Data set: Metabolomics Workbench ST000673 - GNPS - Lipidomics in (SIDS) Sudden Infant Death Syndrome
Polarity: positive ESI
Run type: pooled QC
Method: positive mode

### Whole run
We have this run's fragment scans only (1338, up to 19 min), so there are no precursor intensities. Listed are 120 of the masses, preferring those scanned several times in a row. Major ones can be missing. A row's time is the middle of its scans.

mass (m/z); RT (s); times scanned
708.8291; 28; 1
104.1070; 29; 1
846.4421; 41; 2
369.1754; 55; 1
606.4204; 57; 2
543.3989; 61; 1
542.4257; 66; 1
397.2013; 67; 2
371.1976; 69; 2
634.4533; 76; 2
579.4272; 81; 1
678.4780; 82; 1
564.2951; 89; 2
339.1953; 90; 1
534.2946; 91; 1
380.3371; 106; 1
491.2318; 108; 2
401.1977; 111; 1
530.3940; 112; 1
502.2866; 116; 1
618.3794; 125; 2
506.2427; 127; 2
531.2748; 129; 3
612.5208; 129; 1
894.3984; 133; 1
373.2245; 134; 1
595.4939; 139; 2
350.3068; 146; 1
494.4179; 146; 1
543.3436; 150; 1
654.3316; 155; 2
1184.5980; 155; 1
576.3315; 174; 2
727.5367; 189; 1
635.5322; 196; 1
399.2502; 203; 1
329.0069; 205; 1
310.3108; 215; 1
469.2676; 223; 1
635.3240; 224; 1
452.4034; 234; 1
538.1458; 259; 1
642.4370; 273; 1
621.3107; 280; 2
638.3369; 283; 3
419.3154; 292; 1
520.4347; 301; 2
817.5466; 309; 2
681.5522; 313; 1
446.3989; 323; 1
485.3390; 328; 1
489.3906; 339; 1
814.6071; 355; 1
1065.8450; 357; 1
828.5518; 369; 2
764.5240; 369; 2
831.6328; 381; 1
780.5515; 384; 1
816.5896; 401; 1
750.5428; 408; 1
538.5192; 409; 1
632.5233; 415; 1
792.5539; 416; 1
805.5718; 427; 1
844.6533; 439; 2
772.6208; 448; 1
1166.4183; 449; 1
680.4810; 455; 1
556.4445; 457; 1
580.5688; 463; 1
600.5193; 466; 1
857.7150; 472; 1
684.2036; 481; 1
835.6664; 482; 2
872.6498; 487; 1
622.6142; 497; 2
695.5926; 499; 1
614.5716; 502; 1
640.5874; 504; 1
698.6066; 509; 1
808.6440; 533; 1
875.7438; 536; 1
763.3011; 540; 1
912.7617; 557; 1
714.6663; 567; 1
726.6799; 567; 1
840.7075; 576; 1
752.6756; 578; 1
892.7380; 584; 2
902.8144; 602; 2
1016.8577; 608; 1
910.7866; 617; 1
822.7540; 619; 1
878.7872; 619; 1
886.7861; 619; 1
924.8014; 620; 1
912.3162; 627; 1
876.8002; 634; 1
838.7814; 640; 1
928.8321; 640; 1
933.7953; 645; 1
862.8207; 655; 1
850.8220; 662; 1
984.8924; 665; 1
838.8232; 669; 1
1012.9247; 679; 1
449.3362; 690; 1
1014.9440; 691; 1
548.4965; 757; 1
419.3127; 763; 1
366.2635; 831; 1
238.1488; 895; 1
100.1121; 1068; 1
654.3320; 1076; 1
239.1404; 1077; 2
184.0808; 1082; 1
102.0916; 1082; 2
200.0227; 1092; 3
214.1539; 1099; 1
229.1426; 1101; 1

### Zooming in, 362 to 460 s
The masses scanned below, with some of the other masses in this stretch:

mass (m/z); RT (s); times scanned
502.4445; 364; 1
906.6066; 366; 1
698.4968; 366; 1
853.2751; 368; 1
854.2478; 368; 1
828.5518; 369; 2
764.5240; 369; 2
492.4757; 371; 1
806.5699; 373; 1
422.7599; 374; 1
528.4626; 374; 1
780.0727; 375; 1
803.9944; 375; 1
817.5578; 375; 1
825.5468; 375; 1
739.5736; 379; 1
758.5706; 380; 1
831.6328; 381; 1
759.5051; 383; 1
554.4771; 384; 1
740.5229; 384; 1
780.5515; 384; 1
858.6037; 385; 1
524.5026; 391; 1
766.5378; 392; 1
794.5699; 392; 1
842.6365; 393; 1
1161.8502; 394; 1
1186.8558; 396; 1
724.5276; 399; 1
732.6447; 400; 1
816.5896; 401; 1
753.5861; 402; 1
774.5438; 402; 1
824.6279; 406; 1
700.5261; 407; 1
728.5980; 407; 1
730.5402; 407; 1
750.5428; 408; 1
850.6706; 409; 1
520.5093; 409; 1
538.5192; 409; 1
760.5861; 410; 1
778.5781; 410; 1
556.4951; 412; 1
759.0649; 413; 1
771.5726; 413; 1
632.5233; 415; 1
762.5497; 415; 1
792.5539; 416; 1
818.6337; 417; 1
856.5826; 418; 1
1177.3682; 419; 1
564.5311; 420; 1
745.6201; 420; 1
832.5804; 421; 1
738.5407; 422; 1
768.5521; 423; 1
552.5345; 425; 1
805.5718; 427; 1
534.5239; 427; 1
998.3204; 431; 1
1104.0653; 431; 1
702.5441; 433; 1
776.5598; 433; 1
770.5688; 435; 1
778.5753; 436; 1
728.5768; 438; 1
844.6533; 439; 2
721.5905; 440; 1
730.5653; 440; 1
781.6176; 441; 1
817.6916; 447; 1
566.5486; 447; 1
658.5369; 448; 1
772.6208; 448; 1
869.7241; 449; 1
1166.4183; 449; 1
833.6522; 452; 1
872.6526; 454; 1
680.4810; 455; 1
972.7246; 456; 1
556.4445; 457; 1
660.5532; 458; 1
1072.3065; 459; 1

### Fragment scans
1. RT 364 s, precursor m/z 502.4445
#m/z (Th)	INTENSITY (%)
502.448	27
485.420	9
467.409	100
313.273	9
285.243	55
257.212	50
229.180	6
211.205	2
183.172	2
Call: Fragments are those of a diacylglycerol. Mass fits DG 12:0_14:0, C29H56O5, as [M+NH4]+.
Assigned peaks:
m/z 502.448 precursor
m/z 485.420 C29H57O5+ (loss of NH3)
m/z 467.409 C29H55O4+ (loss of H2O + NH3)
m/z 313.273 C19H37O3+
m/z 285.243 C17H33O3+
m/z 257.212 C15H29O3+
m/z 229.180 C13H25O3+

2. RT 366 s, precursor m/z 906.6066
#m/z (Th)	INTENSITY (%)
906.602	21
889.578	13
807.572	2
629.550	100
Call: [M+NH4]+ of PI 38:3, C47H85O13P (rule-based lipid annotation).
Assigned peaks:
m/z 906.602 precursor
m/z 889.578 C47H86O13P+ (loss of NH3)
m/z 629.550 C41H73O4+

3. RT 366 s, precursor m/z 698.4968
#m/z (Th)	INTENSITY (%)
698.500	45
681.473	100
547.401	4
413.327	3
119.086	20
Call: Tentative composition C42H68NO7+. (p = 0.58).
Assigned peaks:
m/z 698.500 precursor
m/z 681.473 C42H65O7+ (loss of NH3)
m/z 547.401 C33H55O6+
m/z 119.086 C9H11+
Ranked candidates for C42H64O7 [M+NH4]+:
CCCCCCCCCCCCCCCCCC(=O)OCC(O)C1OC(c2ccc(C)c(C)c2)OC2COC(c3ccc(C)c(C)c3)OC21: 14%
something else: 86%

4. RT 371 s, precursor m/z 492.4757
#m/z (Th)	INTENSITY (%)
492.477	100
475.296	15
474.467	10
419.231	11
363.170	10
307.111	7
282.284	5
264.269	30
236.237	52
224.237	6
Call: Fragments are those of a ceramide. Mass fits Cer 32:1;O2, C32H63NO3, as [M+H-H2O]+.
Assigned peaks:
m/z 492.477 precursor
m/z 474.467 C32H60NO+ (loss of H2O)
m/z 264.269 C18H34N+
m/z 236.237 C16H30N+
m/z 224.237 C15H30N+

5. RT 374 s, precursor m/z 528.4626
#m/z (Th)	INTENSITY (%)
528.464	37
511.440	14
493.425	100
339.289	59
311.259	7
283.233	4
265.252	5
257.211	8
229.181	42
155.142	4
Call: Fragments are those of a diacylglycerol. Mass fits DG 10:0_18:1, C31H58O5, as [M+NH4]+. Chain lengths come from the fragments; sn-positions and double-bond positions are open.
Assigned peaks:
m/z 528.464 precursor
m/z 493.425 C31H57O4+ (loss of H2O + NH3)
m/z 339.289 C21H39O3+
m/z 311.259 C19H35O3+
m/z 265.252 C18H33O+
m/z 257.211 C15H29O3+
m/z 229.181 C13H25O3+

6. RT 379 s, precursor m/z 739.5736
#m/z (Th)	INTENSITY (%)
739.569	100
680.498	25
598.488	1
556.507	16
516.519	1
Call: C40H81N2NaO6P+; most likely C40H81N2O6P as [M+Na]+. No structure assigned. (p = 0.88). Likely class: Sphingolipids.
Assigned peaks:
m/z 739.569 precursor
m/z 680.498 C37H72NNaO6P+ (loss of C3H9N)

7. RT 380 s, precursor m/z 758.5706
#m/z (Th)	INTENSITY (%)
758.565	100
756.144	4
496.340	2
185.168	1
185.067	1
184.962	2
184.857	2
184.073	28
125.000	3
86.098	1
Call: [M+H]+ of PC 34:2, C42H80NO8P (rule-based lipid annotation).
Assigned peaks:
m/z 758.565 precursor
m/z 496.340 C24H51NO7P+
m/z 125.000 C2H6O4P+

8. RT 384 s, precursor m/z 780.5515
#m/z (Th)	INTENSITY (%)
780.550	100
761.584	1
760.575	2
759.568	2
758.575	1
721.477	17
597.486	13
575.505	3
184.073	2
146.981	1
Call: Appears at about the same time as scan 7, and together they fit one molecule, C42H80NO8P, as [M+H]+ there and [M+Na]+ here. So this ion is probably C42H80NNaO8P+.
Assigned peaks:
m/z 780.550 precursor
m/z 721.477 C39H71NaO8P+ (loss of C3H9N)
m/z 146.981 C2H5NaO4P+

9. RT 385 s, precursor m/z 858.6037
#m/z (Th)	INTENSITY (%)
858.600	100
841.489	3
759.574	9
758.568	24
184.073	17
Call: C50H85NO8P+; most likely C50H84NO8P as [M+H]+. No structure assigned. (p = 0.89). Likely class: Glycerophospholipids.
Assigned peaks:
m/z 858.600 precursor
m/z 184.073 C5H15NO4P+

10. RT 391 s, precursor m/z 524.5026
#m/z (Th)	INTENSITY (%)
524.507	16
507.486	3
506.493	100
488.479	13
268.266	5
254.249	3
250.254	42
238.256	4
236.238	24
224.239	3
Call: A weak lead: Cer 33:1;O2, C33H65NO3, [M+H]+. (p = 0.52).
Assigned peaks:
m/z 524.507 precursor
m/z 506.493 C33H64NO2+ (loss of H2O)
m/z 250.254 C17H32N+
m/z 236.238 C16H30N+

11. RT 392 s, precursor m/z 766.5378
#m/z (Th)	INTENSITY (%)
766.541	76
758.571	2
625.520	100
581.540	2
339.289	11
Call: [M+H]+ of PE 38:5, C43H76NO8P (rule-based lipid annotation).
Assigned peaks:
m/z 766.541 precursor
m/z 625.520 C41H69O4+
m/z 339.289 C21H39O3+

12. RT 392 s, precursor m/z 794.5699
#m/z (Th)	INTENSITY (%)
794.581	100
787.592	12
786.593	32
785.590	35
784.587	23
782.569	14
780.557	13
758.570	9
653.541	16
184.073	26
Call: Composition C45H81NO8P+; not identified further.

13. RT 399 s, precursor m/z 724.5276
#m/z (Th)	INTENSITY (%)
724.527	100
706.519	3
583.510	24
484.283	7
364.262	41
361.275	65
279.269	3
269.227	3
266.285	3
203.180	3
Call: A weak lead: PE O-36:5, C41H74NO7P, [M+H]+. (p = 0.59).
Assigned peaks:
m/z 724.527 precursor
m/z 706.519 C41H73NO6P+ (loss of H2O)
m/z 583.510 C39H67O3+
m/z 484.283 C25H43NO6P+
m/z 364.262 C18H39NO4P+
m/z 361.275 C23H37O3+
m/z 279.269 C19H35O+
m/z 269.227 C20H29+
m/z 266.285 C18H36N+
m/z 203.180 C15H23+

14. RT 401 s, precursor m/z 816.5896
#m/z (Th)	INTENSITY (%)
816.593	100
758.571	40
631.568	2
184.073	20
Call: Composition C48H83NO7P+; not identified further.

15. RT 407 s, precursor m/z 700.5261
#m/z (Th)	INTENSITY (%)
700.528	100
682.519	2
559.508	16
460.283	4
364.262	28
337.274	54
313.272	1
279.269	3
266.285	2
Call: A weak lead: PE O-34:3, C39H74NO7P, [M+H]+. (p = 0.58).
Assigned peaks:
m/z 700.528 precursor
m/z 559.508 C37H67O3+
m/z 460.283 C23H43NO6P+
m/z 364.262 C18H39NO4P+
m/z 337.274 C21H37O3+
m/z 279.269 C19H35O+

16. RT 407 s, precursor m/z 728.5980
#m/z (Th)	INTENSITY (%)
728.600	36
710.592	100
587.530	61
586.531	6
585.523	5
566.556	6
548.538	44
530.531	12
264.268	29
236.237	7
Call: C42H82NO8+; most likely C42H81NO8 as [M+H]+. No structure assigned. (p = 0.86). Likely class: Sphingolipids.
Assigned peaks:
m/z 728.600 precursor
m/z 710.592 C42H80NO7+ (loss of H2O)
m/z 585.523 C39H69O3+
m/z 548.538 C36H70NO2+
m/z 530.531 C36H68NO+
m/z 264.268 C18H34N+
m/z 236.237 C16H30N+

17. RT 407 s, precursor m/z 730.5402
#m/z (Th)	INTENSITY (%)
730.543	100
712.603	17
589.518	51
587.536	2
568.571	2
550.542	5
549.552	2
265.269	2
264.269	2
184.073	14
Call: Composition C40H77NO8P+; not identified further. (p = 0.98). Likely class: Glycerophospholipids.
Assigned peaks:
m/z 730.543 precursor
m/z 589.518 C38H69O4+
m/z 264.269 C18H34N+
m/z 184.073 C5H15NO4P+

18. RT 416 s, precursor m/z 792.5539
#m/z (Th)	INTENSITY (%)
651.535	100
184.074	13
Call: Composition C45H79NO8P+; not identified further.

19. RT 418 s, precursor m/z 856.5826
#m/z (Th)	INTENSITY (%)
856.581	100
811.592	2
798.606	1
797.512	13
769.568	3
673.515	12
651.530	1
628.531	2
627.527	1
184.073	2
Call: A weak lead: PC 40:6, C48H84NO8P, [M+Na]+. (p = 0.62).
Assigned peaks:
m/z 856.581 precursor
m/z 797.512 C45H75NaO8P+ (loss of C3H9N)

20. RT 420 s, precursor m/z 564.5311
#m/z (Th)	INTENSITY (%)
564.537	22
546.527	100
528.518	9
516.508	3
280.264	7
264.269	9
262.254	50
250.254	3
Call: A weak lead: Cer 36:2;O2, C36H69NO3, [M+H]+. (p = 0.58).
Assigned peaks:
m/z 564.537 precursor
m/z 546.527 C36H68NO2+ (loss of H2O)
m/z 528.518 C36H66NO+ (loss of 2 H2O)
m/z 280.264 C18H34NO+
m/z 264.269 C18H34N+
m/z 262.254 C18H32N+

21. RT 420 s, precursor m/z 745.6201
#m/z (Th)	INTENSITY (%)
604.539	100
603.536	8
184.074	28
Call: Composition C42H86N2O6P+; not identified further.

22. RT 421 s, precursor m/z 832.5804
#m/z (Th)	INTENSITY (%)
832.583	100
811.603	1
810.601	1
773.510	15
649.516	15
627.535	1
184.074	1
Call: C46H84NNaO8P+; most likely C46H84NO8P as [M+Na]+. No structure assigned. (p = 0.80). Likely class: Glycerophospholipids.
Assigned peaks:
m/z 832.583 precursor
m/z 773.510 C43H75NaO8P+ (loss of C3H9N)

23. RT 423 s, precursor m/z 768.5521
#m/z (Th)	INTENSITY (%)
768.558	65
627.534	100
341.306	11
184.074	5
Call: Composition C43H79NO8P+; not identified further. (p = 0.93). Likely class: Glycerophospholipids.
Assigned peaks:
m/z 768.558 precursor
m/z 627.534 C41H71O4+
m/z 341.306 C21H41O3+
m/z 184.074 C5H15NO4P+

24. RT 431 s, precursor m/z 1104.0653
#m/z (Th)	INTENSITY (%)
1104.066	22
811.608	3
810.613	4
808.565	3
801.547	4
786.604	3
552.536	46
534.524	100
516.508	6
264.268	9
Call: Tentative composition C70H139N2O6+. Some main peaks are unassigned, so the spectrum may be mixed.

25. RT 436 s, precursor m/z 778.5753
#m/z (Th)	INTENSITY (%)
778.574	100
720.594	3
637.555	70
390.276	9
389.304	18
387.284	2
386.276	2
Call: Composition C45H81NO7P+; not identified further.

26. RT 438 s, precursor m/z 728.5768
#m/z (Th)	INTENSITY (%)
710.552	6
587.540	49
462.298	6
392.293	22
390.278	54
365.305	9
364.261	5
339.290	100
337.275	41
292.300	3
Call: Candidate ion formulas, none certain: C40H78N3O8+, score 0.40.

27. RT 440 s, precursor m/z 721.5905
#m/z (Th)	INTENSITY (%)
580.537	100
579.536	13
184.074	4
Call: Tentative composition C40H83NO7P+. (p = 0.84) Likely class: Glycerophospholipids. What was isolated is the M+1 isotope of that ion.

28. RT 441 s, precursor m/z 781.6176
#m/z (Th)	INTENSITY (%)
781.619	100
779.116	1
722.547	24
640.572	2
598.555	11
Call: C43H87N2NaO6P+; most likely C43H87N2O6P as [M+Na]+. No structure assigned. (p = 0.95). Likely class: Sphingolipids.
Assigned peaks:
m/z 781.619 precursor
m/z 722.547 C40H78NNaO6P+ (loss of C3H9N)

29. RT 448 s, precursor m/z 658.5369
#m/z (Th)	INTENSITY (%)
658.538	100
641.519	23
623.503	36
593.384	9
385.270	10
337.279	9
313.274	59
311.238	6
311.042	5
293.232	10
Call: Tentative composition C41H72NO5+.
Assigned peaks:
m/z 658.538 precursor
m/z 623.503 C41H67O4+ (loss of H2O + NH3)
m/z 337.279 C24H35N+•
m/z 313.274 C19H37O3+
m/z 311.238 C22H31O+
m/z 293.232 C15H33O5+

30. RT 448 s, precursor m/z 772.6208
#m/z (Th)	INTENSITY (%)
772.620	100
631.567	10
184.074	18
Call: C44H87NO7P+; most likely C44H86NO7P as [M+H]+. No structure assigned. (p = 0.96). Likely class: Glycerophospholipids.
Assigned peaks:
m/z 772.620 precursor
m/z 631.567 C41H75O4+
m/z 184.074 C5H15NO4P+

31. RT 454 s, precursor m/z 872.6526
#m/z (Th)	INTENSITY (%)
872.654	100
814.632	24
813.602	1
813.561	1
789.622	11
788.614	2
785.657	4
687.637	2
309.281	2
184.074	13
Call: Lipid: PC O-44:8 (C52H90NO7P, [M+H]+).
Assigned peaks:
m/z 872.654 precursor
m/z 789.622 C51H84NO3P+•
m/z 788.614 C51H83NO3P+
m/z 785.657 C50H90O4P+ (loss of C2HNO3)
m/z 309.281 C20H37O2+
m/z 184.074 C5H15NO4P+

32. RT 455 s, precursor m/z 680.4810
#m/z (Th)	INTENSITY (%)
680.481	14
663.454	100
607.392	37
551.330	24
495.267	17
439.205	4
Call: Likely Tris(2,4-di-tert-butylphenyl)phosphate, CC(C)(C)c1ccc(OP(=O)(Oc2ccc(C(C)(C)C)cc2C(C)(C)C)Oc2ccc(C(C)(C)C)cc2C(C)(C)C)c(C(C)(C)C)c1 or a close isomer (C42H63O4P, [M+NH4]+). (p = 0.78). Likely class: Organic phosphoric acids and derivatives.
Assigned peaks:
m/z 680.481 precursor
m/z 663.454 C42H64O4P+ (loss of NH3)
m/z 607.392 C38H56O4P+ (loss of C4H11N)
m/z 551.330 C34H48O4P+
m/z 495.267 C30H40O4P+
m/z 439.205 C26H32O4P+
Ranked candidates for C42H63O4P [M+NH4]+:
Tris(2,4-di-tert-butylphenyl)phosphate, CC(C)(C)c1ccc(OP(=O)(Oc2ccc(C(C)(C)C)cc2C(C)(C)C)Oc2ccc(C(C)(C)C)cc2C(C)(C)C)c(C(C)(C)C)c1: 46%
tris(3,5-ditert-butylphenyl) phosphate, CC(C)(C)c1cc(OP(=O)(Oc2cc(C(C)(C)C)cc(C(C)(C)C)c2)Oc2cc(C(C)(C)C)cc(C(C)(C)C)c2)cc(C(C)(C)C)c1: 4%
something else: 50%

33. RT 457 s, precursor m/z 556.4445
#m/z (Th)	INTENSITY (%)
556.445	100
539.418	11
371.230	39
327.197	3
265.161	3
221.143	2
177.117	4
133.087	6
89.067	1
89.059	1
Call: Tentatively Octaethylene glycol monododecyl ether, CCCCCCCCCCCCOCCOCCOCCOCCOCCOCCOCCOCCO or a related isomer (C28H58O9, [M+NH4]+). (p = 0.51). Likely class: Organooxygen compounds.
Assigned peaks:
m/z 556.445 precursor
m/z 539.418 C28H59O9+ (loss of NH3)
m/z 371.230 C16H35O9+
m/z 133.087 C6H13O3+
Ranked candidates for C28H58O9 [M+NH4]+:
Octaethylene glycol monododecyl ether, CCCCCCCCCCCCOCCOCCOCCOCCOCCOCCOCCOCCO: 41%
something else: 59%

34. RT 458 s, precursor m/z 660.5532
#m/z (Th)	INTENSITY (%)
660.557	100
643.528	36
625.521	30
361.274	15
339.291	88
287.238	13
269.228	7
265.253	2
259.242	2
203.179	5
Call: Composition C41H74NO5+; not identified further. (p = 1.00). Likely class: Glycerolipids.
Assigned peaks:
m/z 660.557 precursor
m/z 643.528 C41H71O5+ (loss of NH3)
m/z 625.521 C41H69O4+ (loss of H2O + NH3)
m/z 361.274 C23H37O3+
m/z 339.291 C21H39O3+
m/z 287.238 C20H31O+
m/z 269.228 C20H29+

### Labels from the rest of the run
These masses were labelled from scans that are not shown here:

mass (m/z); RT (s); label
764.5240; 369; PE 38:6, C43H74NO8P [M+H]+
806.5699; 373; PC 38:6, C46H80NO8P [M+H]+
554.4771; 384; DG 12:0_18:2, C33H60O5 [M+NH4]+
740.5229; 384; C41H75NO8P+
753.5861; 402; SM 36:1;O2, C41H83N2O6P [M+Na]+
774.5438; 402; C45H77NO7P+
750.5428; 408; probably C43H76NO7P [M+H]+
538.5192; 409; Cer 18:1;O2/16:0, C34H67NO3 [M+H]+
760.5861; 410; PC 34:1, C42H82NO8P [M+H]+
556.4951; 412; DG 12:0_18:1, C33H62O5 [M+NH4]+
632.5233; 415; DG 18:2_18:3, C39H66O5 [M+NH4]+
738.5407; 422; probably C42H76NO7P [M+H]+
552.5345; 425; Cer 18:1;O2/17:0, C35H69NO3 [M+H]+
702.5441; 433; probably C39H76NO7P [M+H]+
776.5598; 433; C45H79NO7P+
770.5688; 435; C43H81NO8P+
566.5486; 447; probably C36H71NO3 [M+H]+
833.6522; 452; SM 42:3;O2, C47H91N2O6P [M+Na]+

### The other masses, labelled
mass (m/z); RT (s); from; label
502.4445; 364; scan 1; DG 12:0_14:0, C29H56O5 [M+NH4]+
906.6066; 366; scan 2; PI 38:3, C47H85O13P [M+NH4]+
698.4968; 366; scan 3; tentatively C42H68NO7+
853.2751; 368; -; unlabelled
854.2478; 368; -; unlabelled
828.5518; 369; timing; probably [M+Na]+ of the molecule that gives 806.5699 (PC 38:6)
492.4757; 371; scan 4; Cer 32:1;O2, C32H63NO3 [M+H-H2O]+
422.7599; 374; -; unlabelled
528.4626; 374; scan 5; DG 10:0_18:1, C31H58O5 [M+NH4]+
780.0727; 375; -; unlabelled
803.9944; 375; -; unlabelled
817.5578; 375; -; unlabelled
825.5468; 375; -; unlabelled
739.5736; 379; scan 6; probably C40H81N2O6P [M+Na]+
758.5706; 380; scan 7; PC 34:2, C42H80NO8P [M+H]+
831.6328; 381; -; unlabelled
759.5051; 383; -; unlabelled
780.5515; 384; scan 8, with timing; probably [M+Na]+ of the molecule that gives 758.5706 (PC 34:2)
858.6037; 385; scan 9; probably C50H84NO8P [M+H]+
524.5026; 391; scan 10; tentatively Cer 33:1;O2, C33H65NO3 [M+H]+
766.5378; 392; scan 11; PE 38:5, C43H76NO8P [M+H]+
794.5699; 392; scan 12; probably C45H81NO8P+
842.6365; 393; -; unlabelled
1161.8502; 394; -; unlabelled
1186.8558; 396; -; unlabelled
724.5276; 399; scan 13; tentatively PE O-36:5, C41H74NO7P [M+H]+
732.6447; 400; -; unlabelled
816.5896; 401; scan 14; probably C48H83NO7P+
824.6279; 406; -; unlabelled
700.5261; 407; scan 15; tentatively PE O-34:3, C39H74NO7P [M+H]+
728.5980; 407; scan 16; probably C42H81NO8 [M+H]+
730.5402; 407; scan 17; C40H77NO8P+
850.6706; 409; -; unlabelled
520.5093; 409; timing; probably [M+H-H2O]+ of the molecule that gives 538.5192 (Cer 18:1;O2/16:0)
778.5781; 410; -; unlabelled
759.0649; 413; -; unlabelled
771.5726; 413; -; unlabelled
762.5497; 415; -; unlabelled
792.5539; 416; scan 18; probably C45H79NO8P+
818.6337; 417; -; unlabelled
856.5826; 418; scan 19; tentatively PC 40:6, C48H84NO8P [M+Na]+
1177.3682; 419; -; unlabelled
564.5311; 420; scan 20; tentatively Cer 36:2;O2, C36H69NO3 [M+H]+
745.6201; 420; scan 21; probably C42H86N2O6P+
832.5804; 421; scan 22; probably C46H84NO8P [M+Na]+
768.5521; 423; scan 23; C43H79NO8P+
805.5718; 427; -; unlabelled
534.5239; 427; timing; probably [M+H-H2O]+ of the molecule that gives 552.5345 (Cer 18:1;O2/17:0)
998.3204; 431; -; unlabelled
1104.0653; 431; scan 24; tentatively C70H139N2O6+ (the spectrum may be mixed)
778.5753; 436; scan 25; probably C45H81NO7P+
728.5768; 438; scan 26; unlabelled
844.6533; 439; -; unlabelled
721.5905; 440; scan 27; perhaps an isotope peak of C40H83NO7P+
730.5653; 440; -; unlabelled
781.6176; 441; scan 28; probably C43H87N2O6P [M+Na]+
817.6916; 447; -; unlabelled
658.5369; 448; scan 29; tentatively C41H72NO5+
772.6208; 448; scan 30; probably C44H86NO7P [M+H]+
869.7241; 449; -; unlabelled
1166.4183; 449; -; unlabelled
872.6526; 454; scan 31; PC O-44:8, C52H90NO7P [M+H]+
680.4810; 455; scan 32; likely Tris(2,4-di-tert-butylphenyl)phosphate or an isomer, C42H63O4P [M+NH4]+, usually a lab contaminant
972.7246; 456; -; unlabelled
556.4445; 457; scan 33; tentatively Octaethylene glycol monododecyl ether or an isomer, C28H58O9 [M+NH4]+, usually a lab contaminant
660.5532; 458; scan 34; C41H74NO5+
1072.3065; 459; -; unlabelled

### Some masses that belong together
- At 373 s, 2 masses probably come from one molecule, PC 38:6 (C46H80NO8P): 806.5699 [M+H]+ and 828.5518 [M+Na]+.
- At 380 s, 2 masses probably come from one molecule, PC 34:2 (C42H80NO8P): 758.5706 [M+H]+ and 780.5515 [M+Na]+.
- At 409 s, 2 masses probably come from one molecule, Cer 18:1;O2/16:0 (C34H67NO3): 538.5192 [M+H]+ and 520.5093 [M+H-H2O]+.
- At 425 s, 2 masses probably come from one molecule, Cer 18:1;O2/17:0 (C35H69NO3): 552.5345 [M+H]+ and 534.5239 [M+H-H2O]+.